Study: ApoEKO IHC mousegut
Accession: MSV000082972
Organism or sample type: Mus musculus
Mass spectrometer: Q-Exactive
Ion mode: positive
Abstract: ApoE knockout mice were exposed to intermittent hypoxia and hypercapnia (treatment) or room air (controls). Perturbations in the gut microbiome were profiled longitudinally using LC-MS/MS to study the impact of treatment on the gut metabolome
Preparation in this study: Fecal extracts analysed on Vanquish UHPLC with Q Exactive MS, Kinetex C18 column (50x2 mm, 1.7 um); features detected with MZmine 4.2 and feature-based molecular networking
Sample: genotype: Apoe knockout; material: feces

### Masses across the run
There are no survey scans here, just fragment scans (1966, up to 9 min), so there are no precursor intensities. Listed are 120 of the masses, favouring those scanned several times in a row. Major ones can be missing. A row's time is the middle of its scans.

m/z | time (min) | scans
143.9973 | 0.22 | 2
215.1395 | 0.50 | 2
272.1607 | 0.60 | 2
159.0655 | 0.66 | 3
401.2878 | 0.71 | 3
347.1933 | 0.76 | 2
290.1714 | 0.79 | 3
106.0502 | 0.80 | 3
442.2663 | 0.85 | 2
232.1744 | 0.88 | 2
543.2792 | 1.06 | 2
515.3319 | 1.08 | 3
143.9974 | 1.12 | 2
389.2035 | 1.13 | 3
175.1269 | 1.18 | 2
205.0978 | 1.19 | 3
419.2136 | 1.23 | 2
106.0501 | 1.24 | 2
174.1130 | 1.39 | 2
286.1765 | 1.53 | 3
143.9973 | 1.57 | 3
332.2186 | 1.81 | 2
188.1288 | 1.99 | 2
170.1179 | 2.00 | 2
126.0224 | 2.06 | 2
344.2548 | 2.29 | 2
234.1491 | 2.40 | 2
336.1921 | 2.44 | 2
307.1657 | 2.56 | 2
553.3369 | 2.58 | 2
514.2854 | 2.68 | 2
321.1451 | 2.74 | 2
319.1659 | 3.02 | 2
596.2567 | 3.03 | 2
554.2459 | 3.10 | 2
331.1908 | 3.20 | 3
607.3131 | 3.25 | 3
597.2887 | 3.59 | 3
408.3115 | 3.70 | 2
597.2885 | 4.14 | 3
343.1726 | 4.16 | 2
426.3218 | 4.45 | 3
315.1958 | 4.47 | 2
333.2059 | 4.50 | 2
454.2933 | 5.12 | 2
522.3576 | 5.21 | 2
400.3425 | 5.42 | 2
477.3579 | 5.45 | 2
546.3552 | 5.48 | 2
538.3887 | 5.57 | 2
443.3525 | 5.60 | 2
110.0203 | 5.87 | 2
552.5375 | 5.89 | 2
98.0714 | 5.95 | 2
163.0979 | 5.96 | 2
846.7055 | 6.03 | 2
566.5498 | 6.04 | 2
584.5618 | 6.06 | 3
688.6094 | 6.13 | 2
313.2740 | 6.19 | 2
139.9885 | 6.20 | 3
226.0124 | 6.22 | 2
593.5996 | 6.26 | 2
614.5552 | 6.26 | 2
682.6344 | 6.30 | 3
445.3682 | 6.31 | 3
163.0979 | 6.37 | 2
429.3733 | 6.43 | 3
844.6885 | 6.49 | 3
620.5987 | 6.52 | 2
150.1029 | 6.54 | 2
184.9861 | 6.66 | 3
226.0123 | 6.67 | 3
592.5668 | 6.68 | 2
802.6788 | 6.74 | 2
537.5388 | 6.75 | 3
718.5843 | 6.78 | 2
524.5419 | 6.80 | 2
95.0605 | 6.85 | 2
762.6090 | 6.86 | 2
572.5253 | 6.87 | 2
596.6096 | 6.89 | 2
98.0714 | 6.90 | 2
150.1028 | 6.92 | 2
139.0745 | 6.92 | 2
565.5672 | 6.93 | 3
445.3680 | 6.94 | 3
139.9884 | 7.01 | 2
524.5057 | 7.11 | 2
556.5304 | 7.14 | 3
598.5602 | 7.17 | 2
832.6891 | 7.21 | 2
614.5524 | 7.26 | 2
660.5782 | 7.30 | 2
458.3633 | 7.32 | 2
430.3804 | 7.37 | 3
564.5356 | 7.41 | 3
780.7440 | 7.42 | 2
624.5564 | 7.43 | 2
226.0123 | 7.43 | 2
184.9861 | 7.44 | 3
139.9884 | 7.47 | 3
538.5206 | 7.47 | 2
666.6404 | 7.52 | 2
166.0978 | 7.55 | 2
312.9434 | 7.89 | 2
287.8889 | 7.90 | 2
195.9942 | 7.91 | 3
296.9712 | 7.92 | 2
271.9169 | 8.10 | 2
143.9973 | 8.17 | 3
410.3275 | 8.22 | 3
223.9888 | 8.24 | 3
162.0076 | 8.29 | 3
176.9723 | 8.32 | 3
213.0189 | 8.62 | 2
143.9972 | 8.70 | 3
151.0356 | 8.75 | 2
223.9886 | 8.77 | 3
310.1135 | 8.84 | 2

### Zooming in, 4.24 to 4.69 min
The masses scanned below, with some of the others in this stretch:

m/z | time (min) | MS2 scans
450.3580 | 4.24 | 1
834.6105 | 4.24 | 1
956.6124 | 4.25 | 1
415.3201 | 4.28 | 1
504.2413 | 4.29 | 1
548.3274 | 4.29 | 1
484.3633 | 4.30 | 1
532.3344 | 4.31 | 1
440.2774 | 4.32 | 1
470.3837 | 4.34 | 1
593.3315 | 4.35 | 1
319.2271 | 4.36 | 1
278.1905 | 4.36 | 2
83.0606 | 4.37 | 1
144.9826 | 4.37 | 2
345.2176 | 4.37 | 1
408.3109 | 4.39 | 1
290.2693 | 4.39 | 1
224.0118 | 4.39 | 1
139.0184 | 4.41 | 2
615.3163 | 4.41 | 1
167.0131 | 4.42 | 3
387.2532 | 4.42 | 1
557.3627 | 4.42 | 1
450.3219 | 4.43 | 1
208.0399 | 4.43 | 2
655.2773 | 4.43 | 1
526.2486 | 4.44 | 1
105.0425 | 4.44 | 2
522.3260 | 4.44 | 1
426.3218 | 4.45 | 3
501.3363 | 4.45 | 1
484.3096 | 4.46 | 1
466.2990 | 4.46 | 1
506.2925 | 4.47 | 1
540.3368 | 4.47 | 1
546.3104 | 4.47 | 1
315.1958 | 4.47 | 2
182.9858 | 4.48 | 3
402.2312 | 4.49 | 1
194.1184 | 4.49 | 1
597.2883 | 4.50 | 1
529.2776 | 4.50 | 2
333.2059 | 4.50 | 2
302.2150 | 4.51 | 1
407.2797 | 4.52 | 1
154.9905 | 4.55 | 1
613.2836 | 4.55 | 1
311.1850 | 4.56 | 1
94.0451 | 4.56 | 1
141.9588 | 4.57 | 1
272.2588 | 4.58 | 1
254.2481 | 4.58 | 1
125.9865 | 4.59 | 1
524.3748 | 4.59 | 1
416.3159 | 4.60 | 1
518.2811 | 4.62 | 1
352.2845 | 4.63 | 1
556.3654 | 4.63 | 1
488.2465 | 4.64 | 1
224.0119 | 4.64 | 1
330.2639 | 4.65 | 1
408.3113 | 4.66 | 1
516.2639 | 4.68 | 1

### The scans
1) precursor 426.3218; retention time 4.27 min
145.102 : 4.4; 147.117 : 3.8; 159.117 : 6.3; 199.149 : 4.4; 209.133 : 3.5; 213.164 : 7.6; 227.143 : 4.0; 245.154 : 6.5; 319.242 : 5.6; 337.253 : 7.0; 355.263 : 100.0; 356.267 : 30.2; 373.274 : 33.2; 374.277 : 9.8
[M+NH4]+, C24H40O5, CC(CCC(=O)O)C1CCC2C3C(O)CC4CC(O)CCC4(C)C3CC(O)C12C, cholic acid [level 2]. (Lipids and lipid-like molecules > Steroids and steroid derivatives).
Assigned peaks:
- 145.102: C11H13+
- 147.117: C11H15+
- 159.117: C12H15+
- 199.149: C15H19+
- 209.133: C16H17+
- 213.164: C16H21+
- 227.143: C16H19O+
- 337.253: C24H33O+
- 355.263: C24H35O2+
- 373.274: C24H37O3+ (loss of 2 H2O + NH3)

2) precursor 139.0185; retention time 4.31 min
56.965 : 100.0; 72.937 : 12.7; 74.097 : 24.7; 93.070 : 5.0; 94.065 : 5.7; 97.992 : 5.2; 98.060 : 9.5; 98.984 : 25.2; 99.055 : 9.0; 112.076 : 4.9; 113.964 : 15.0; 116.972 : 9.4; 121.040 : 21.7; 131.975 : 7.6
Likely inorganic or metal-containing ion. A better scan would help confirm this.

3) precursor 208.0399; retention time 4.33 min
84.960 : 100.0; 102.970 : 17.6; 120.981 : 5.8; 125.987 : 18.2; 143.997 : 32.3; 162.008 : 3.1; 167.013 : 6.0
Likely calcium adduct ion: CaC7H10N3O2+.

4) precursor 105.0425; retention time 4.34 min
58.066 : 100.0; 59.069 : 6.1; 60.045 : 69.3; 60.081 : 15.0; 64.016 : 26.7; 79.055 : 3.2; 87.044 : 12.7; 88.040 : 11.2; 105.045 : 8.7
The ion is C4H6N2Na+. Another ion of the same compound would help confirm this. Some main peaks are unassigned, so the spectrum may be mixed.

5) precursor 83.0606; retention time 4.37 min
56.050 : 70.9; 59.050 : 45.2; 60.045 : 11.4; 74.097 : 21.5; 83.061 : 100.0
[M+H]+ of C4H6N2; best candidate, uncertain: Fomepizole, Cc1cn[nH]c1.

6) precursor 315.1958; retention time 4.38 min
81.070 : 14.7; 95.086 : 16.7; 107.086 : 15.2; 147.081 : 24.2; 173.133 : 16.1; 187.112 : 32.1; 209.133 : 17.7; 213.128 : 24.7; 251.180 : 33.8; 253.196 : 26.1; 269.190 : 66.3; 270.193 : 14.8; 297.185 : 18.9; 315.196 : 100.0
Neutral losses: H2O to 297.185, CH2O2 to 269.190, CH2O2 + H2O to 251.180. Low-mass fragments fit 173.133 C13H17+, 107.086 C8H11+, 95.086 C7H11+, 81.070 C6H9+. Formula: undetermined. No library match.

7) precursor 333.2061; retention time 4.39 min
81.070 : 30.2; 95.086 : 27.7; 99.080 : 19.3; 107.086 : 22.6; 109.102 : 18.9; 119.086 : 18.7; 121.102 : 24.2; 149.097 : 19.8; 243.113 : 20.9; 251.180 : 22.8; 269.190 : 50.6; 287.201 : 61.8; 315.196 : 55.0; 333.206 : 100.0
The ion is C20H29O4+.
Assigned peaks:
- 81.070: C6H9+
- 95.086: C7H11+
- 99.080: C6H11O+
- 107.086: C8H11+
- 109.102: C8H13+
- 119.086: C9H11+
- 121.102: C9H13+
- 149.097: C10H13O+
- 251.180: C19H23+
- 269.190: C19H25O+ (loss of CH2O2 + H2O)
- 287.201: C19H27O2+ (loss of CH2O2)
- 315.196: C20H27O3+ (loss of H2O)
- 333.206: C20H29O4+ (precursor)

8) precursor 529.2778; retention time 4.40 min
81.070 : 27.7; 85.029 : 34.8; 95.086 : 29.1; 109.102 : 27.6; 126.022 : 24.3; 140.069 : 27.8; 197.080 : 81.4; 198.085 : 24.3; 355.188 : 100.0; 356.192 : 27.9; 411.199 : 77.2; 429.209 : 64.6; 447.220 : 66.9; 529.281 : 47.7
Tentative composition C28H42NaO8+.
Assigned peaks:
- 81.070: C6H9+
- 85.029: C4H5O2+
- 95.086: C7H11+
- 109.102: C8H13+
- 197.080: C8H14NaO4+
- 355.188: C20H28NaO4+
- 411.199: C19H32NaO8+
- 529.281: C28H42NaO8+ (precursor)

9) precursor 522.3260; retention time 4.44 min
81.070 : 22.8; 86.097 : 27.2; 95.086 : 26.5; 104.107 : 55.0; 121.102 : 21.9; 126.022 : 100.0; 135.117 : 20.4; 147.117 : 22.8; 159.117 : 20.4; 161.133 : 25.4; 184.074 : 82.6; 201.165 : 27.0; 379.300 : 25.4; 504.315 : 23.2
Formula only (level 4): ion C29H48NO5S+; adduct uncertain.
Assigned peaks:
- 81.070: C6H9+
- 86.097: C5H12N+
- 95.086: C7H11+
- 104.107: C5H14NO+
- 121.102: C9H13+
- 126.022: C2H8NO3S+
- 135.117: C10H15+
- 147.117: C11H15+
- 159.117: C12H15+
- 161.133: C12H17+
- 201.165: C15H21+
- 379.300: C27H39O+
- 504.315: C29H46NO4S+ (loss of H2O)

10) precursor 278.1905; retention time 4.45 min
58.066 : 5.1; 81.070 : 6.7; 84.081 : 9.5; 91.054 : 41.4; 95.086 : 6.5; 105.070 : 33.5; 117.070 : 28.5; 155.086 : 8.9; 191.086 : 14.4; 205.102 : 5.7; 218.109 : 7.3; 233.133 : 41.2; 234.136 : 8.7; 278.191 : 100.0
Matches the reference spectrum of Amitriptyline. Formula C20H23N, ion [M+H]+, structure CN(C)CCC=C1c2ccccc2CCc2ccccc21. Class: Benzenoids > Dibenzocycloheptenes.
Assigned peaks:
- 58.066: C3H8N+ dimethyliminium
- 84.081: C5H10N+
- 91.054: C7H7+ benzyl/tropylium
- 105.070: C8H9+
- 117.070: C9H9+
- 155.086: C12H11+
- 191.086: C15H11+ (loss of C5H13N)
- 205.102: C16H13+ (loss of C4H11N)
- 218.109: C17H14+•
- 233.133: C18H17+ (loss of C2H7N)
- 278.191: C20H24N+ (precursor)

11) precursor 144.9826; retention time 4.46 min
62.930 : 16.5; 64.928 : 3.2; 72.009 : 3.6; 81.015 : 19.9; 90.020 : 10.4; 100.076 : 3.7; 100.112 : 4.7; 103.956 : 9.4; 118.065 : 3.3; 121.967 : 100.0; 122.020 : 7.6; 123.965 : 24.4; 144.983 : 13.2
Likely inorganic or metal-containing ion. A better scan would help confirm this.

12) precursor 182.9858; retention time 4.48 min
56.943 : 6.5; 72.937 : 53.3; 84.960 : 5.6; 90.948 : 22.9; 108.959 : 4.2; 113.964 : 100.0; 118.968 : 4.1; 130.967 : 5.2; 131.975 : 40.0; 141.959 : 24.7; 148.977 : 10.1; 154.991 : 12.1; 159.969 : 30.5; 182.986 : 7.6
Likely inorganic or metal-containing ion.

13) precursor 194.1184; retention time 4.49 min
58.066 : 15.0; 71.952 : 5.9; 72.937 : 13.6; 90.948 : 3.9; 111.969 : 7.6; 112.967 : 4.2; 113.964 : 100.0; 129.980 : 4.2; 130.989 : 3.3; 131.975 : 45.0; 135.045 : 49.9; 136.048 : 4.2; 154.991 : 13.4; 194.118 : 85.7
Tentative composition C11H16NO2+. A better scan would help confirm this. Some main peaks are unassigned, so the spectrum may be mixed.

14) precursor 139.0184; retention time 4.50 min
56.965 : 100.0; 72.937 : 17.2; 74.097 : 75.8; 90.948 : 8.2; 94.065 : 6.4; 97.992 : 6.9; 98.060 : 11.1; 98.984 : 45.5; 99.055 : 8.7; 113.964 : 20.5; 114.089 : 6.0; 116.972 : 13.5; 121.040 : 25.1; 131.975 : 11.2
Likely inorganic or metal-containing ion. A better scan would help confirm this.

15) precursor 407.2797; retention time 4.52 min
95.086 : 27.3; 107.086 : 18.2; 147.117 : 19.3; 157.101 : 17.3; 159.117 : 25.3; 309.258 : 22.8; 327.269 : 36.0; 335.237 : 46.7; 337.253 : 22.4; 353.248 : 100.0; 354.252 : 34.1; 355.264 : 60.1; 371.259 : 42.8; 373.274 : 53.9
C24H38O5, [M+H]+: CC(CCC(=O)O)C1CCC2C3C(=O)C(O)C4CC(O)CCC4(C)C3CCC12C or an isomer (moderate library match).
Assigned peaks:
- 95.086: C7H11+
- 107.086: C8H11+
- 147.117: C11H15+
- 157.101: C12H13+
- 159.117: C12H15+
- 335.237: C24H31O+
- 353.248: C24H33O2+ (loss of 3 H2O)
- 371.259: C24H35O3+ (loss of 2 H2O)

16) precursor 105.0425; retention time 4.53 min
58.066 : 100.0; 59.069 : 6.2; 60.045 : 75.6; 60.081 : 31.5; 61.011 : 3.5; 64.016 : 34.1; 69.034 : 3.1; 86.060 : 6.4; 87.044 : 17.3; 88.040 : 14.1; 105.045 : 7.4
The ion is C4H6N2Na+. Another ion of the same compound would help confirm this.

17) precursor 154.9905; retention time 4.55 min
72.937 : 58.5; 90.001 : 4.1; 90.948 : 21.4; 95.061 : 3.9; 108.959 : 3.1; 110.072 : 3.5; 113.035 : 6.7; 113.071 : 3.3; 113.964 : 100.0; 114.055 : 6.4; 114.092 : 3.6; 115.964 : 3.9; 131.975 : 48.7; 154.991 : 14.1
Likely inorganic or metal-containing ion.

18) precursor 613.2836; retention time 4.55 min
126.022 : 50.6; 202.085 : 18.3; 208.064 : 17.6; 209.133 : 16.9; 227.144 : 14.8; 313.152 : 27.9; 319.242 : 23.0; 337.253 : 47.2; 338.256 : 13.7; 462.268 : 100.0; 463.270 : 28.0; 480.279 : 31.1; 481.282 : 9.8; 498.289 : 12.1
The ion is C26H49N2O10S2+. Likely class: Steroids and steroid derivatives.
Assigned peaks:
- 126.022: C2H8NO3S+
- 208.064: C7H14NO4S+
- 227.144: C16H19O+

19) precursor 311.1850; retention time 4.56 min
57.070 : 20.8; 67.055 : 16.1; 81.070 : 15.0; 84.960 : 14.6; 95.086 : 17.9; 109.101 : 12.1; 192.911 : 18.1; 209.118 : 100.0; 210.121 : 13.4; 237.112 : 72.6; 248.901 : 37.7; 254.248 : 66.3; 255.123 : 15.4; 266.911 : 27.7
C17H27O5+; most likely C17H26O5 as [M+H]+. No structure assigned. A better scan would help confirm this.
Assigned peaks:
- 57.070: C4H9+
- 67.055: C5H7+
- 81.070: C6H9+
- 95.086: C7H11+
- 109.101: C8H13+
- 209.118: C12H17O3+
- 237.112: C13H17O4+ (loss of C4H10O)
- 255.123: C13H19O5+ (loss of C4H8)

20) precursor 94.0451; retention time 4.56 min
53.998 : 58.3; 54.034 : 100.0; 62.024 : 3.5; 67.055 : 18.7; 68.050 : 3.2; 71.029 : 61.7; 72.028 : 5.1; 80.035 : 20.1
Formula: undetermined. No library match.

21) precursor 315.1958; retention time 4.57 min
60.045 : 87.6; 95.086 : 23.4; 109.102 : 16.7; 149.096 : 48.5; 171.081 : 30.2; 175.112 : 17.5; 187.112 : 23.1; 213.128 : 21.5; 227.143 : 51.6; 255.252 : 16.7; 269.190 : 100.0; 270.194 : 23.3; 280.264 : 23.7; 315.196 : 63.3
[M+H]+ of C20H26O3; a weak lead is CC(C)c1ccc2c(c1)C(=O)CC1C(C)(C(=O)O)CCCC21C or something close to it.
Ranked candidates for C20H26O3 [M+H]+:
- CC(C)c1ccc2c(c1)C(=O)CC1C(C)(C(=O)O)CCCC21C: 0.36
- CC(C)c1cc2c(cc1O)C1(C)CCCC3(C)C(=O)OC(C2)C31: 0.06
- CC(C)c1cc2c(cc1O)C13CCCC(C)(COC1=O)C3CC2: 0.04
- none of these: 0.54
Assigned peaks:
- 95.086: C7H11+
- 109.102: C8H13+
- 149.096: C10H13O+
- 171.081: C12H11O+
- 175.112: C12H15O+
- 187.112: C13H15O+
- 213.128: C15H17O+
- 227.143: C16H19O+ (loss of C4H8O2)
- 269.190: C19H25O+ (loss of CH2O2)
- 315.196: C20H27O3+ (precursor)

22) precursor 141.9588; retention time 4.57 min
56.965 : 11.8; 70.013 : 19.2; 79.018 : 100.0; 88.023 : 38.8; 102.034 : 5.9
Formula: undetermined. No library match.

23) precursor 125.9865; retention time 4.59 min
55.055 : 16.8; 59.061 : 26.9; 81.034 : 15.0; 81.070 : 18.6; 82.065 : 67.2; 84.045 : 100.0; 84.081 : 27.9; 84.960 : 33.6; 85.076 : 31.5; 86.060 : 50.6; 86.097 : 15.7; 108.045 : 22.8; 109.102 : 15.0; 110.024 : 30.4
Formula: undetermined. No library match.

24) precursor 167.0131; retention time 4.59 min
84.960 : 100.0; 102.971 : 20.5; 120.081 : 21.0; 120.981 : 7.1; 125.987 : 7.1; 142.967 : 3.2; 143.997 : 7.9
Likely calcium adduct ion: CaC5H7N2O2+.

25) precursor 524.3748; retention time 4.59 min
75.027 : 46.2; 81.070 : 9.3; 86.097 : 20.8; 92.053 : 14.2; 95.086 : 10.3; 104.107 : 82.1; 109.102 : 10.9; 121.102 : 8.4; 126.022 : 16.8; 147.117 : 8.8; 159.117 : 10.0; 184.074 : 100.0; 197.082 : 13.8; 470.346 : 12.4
Low-mass fragments fit 159.117 C12H15+, 147.117 C11H15+, 121.102 C9H13+, 109.102 C8H13+, 104.107 C5H14NO+, 95.086 C7H11+, 86.097 C5H12N+, 81.070 C6H9+. Often a marker: 104.107 (choline); isomers are possible. Formula: undetermined. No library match.

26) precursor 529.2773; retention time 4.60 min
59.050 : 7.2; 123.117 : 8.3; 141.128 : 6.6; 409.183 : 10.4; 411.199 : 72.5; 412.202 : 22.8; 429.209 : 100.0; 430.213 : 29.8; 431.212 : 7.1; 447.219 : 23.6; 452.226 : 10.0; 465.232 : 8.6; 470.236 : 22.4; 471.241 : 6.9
Tentative composition C28H42NaO8+. A better scan would help confirm this.

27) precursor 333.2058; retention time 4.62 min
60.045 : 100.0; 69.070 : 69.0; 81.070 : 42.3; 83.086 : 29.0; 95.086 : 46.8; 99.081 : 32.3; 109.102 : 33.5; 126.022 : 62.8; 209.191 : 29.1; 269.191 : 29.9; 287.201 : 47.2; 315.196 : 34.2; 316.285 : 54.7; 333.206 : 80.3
The ion is C20H29O4+.
Ranked candidates for C20H28O4 [M+H]+:
- Gibberellin A12, C=C1CC23CC1CCC2C1(C)CCCC(C)(C(=O)O)C1C3C(=O)O: 0.06
- C=C1C(=O)C23CCC4C(C)(C(=O)O)CCCC4(C)C2CCC1(O)C3: 0.04
- none of these: 0.90
Assigned peaks:
- 69.070: C5H9+
- 81.070: C6H9+
- 83.086: C6H11+
- 95.086: C7H11+
- 99.081: C6H11O+
- 109.102: C8H13+
- 209.191: C14H25O+
- 269.191: C19H25O+ (loss of CH2O2 + H2O)
- 287.201: C19H27O2+ (loss of CH2O2)
- 315.196: C20H27O3+ (loss of H2O)
- 333.206: C20H29O4+ (precursor)

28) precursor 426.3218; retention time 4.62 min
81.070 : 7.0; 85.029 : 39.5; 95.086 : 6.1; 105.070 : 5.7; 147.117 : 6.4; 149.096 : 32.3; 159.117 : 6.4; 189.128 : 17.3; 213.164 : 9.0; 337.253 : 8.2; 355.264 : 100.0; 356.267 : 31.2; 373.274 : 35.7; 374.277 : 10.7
[M+NH4]+ of C24H40O5. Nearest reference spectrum cholic acid, CC(CCC(=O)O)C1CCC2C3C(O)CC4CC(O)CCC4(C)C3CC(O)C12C; the fit is partial, so an isomer is as likely. Compound class: Lipids and lipid-like molecules > Steroids and steroid derivatives.
Assigned peaks:
- 81.070: C6H9+
- 95.086: C7H11+
- 105.070: C8H9+
- 147.117: C11H15+
- 159.117: C12H15+
- 213.164: C16H21+
- 337.253: C24H33O+
- 355.264: C24H35O2+
- 373.274: C24H37O3+ (loss of 2 H2O + NH3)

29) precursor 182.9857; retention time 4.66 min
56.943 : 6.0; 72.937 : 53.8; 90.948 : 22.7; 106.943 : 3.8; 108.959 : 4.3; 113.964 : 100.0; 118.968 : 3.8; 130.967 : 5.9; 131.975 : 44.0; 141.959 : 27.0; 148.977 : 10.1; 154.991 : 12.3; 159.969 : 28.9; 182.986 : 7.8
Likely inorganic or metal-containing ion.

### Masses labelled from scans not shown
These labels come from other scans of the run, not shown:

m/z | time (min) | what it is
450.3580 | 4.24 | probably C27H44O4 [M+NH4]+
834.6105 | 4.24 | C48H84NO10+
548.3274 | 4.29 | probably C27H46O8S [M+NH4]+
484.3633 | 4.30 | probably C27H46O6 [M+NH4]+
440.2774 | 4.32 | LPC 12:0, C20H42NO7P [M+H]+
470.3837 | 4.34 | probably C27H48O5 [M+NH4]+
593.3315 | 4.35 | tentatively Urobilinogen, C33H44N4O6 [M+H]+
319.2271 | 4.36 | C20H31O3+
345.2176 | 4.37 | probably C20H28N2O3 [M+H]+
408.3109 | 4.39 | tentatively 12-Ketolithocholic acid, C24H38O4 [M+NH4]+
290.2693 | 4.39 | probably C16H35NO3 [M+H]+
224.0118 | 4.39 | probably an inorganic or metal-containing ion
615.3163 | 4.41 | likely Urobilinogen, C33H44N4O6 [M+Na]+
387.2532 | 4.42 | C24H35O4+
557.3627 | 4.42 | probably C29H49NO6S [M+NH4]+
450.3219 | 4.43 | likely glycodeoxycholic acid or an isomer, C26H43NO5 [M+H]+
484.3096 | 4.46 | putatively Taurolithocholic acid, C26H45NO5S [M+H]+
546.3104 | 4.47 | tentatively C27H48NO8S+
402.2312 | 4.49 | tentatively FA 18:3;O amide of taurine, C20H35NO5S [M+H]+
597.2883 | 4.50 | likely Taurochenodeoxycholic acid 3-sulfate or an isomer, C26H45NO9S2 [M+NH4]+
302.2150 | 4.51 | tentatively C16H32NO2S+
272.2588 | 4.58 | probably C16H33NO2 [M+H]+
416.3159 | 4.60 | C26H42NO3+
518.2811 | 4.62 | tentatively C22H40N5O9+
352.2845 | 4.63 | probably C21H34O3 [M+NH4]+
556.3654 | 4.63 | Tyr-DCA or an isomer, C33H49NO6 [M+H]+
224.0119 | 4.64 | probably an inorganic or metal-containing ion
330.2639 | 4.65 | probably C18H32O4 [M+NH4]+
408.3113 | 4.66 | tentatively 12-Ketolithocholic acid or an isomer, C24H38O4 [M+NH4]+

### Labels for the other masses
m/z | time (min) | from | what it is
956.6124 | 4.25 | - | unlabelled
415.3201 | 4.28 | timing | probably [M+H-H2O]+ of the molecule that gives 450.3580 (C27H44O4)
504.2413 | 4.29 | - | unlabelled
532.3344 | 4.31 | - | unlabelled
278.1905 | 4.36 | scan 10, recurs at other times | putatively Amitriptyline, C20H23N [M+H]+ (perhaps background, or a peak's tail)
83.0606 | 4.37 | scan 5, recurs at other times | tentatively Fomepizole, C4H6N2 [M+H]+ (perhaps background, or a peak's tail)
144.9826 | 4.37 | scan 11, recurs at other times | probably an inorganic or metal-containing ion (perhaps background, or a peak's tail)
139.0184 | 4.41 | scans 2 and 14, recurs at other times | probably an inorganic or metal-containing ion (perhaps background, or a peak's tail)
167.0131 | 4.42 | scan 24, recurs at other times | probably a calcium adduct ion (perhaps background, or a peak's tail)
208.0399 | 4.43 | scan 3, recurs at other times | probably a calcium adduct ion (perhaps background, or a peak's tail)
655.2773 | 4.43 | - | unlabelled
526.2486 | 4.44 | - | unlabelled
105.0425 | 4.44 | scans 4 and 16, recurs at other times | probably C4H6N2Na+ (the spectrum may be mixed) (perhaps background, or a peak's tail)
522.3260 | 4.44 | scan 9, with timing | probably [M+H-H2O]+ of the molecule that gives 557.3627 (C29H49NO6S)
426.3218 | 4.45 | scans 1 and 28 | putatively cholic acid, C24H40O5 [M+NH4]+
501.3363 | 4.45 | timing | probably [M+NH4]+ of the molecule that gives 484.3096 (putatively Taurolithocholic acid)
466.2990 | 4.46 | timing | probably [M+H-H2O]+ of the molecule that gives 484.3096 (putatively Taurolithocholic acid)
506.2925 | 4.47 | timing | probably [M+Na]+ of the molecule that gives 484.3096 (putatively Taurolithocholic acid)
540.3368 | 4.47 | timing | probably [M+H]+ of the molecule that gives 557.3627 (C29H49NO6S)
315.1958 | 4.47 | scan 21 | tentatively CC(C)c1ccc2c(c1)C(=O)CC1C(C)(C(=O)O)CCCC21C or an isomer, C20H26O3 [M+H]+
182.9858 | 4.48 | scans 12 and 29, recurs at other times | probably an inorganic or metal-containing ion (perhaps background, or a peak's tail)
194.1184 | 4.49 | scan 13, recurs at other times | tentatively C11H16NO2+ (the spectrum may be mixed) (perhaps background, or a peak's tail)
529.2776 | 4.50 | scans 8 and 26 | tentatively C28H42NaO8+
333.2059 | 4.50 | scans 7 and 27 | C20H29O4+
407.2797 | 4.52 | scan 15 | tentatively CC(CCC(=O)O)C1CCC2C3C(=O)C(O)C4CC(O)CCC4(C)C3CCC12C or an isomer, C24H38O5 [M+H]+
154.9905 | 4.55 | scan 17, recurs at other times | probably an inorganic or metal-containing ion (perhaps background, or a peak's tail)
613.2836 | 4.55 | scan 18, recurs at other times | C26H49N2O10S2+ (perhaps background, or a peak's tail)
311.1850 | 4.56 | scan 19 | probably C17H26O5 [M+H]+
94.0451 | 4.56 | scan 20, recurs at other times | unlabelled (perhaps background, or a peak's tail)
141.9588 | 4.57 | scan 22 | unlabelled
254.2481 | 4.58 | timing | probably [M+H-H2O]+ of the molecule that gives 272.2588 (C16H33NO2)
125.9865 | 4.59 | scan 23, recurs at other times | unlabelled (perhaps background, or a peak's tail)
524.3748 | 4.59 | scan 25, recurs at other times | unlabelled (perhaps background, or a peak's tail)
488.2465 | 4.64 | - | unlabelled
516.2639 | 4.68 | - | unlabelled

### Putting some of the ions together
- At 4.24 min, 2 masses probably come from one molecule, C27H44O4: 450.3580 [M+NH4]+ and 415.3201 [M+H-H2O]+.
- At 4.42 min, 3 masses probably come from one molecule, C29H49NO6S: 557.3627 [M+NH4]+, 540.3368 [M+H]+ and 522.3260 [M+H-H2O]+.
- At 4.46 min, 4 masses probably come from one molecule, putatively Taurolithocholic acid (C26H45NO5S): 484.3096 [M+H]+, 506.2925 [M+Na]+, 501.3363 [M+NH4]+ and 466.2990 [M+H-H2O]+.
- At 4.58 min, 2 masses probably come from one molecule, C16H33NO2: 272.2588 [M+H]+ and 254.2481 [M+H-H2O]+.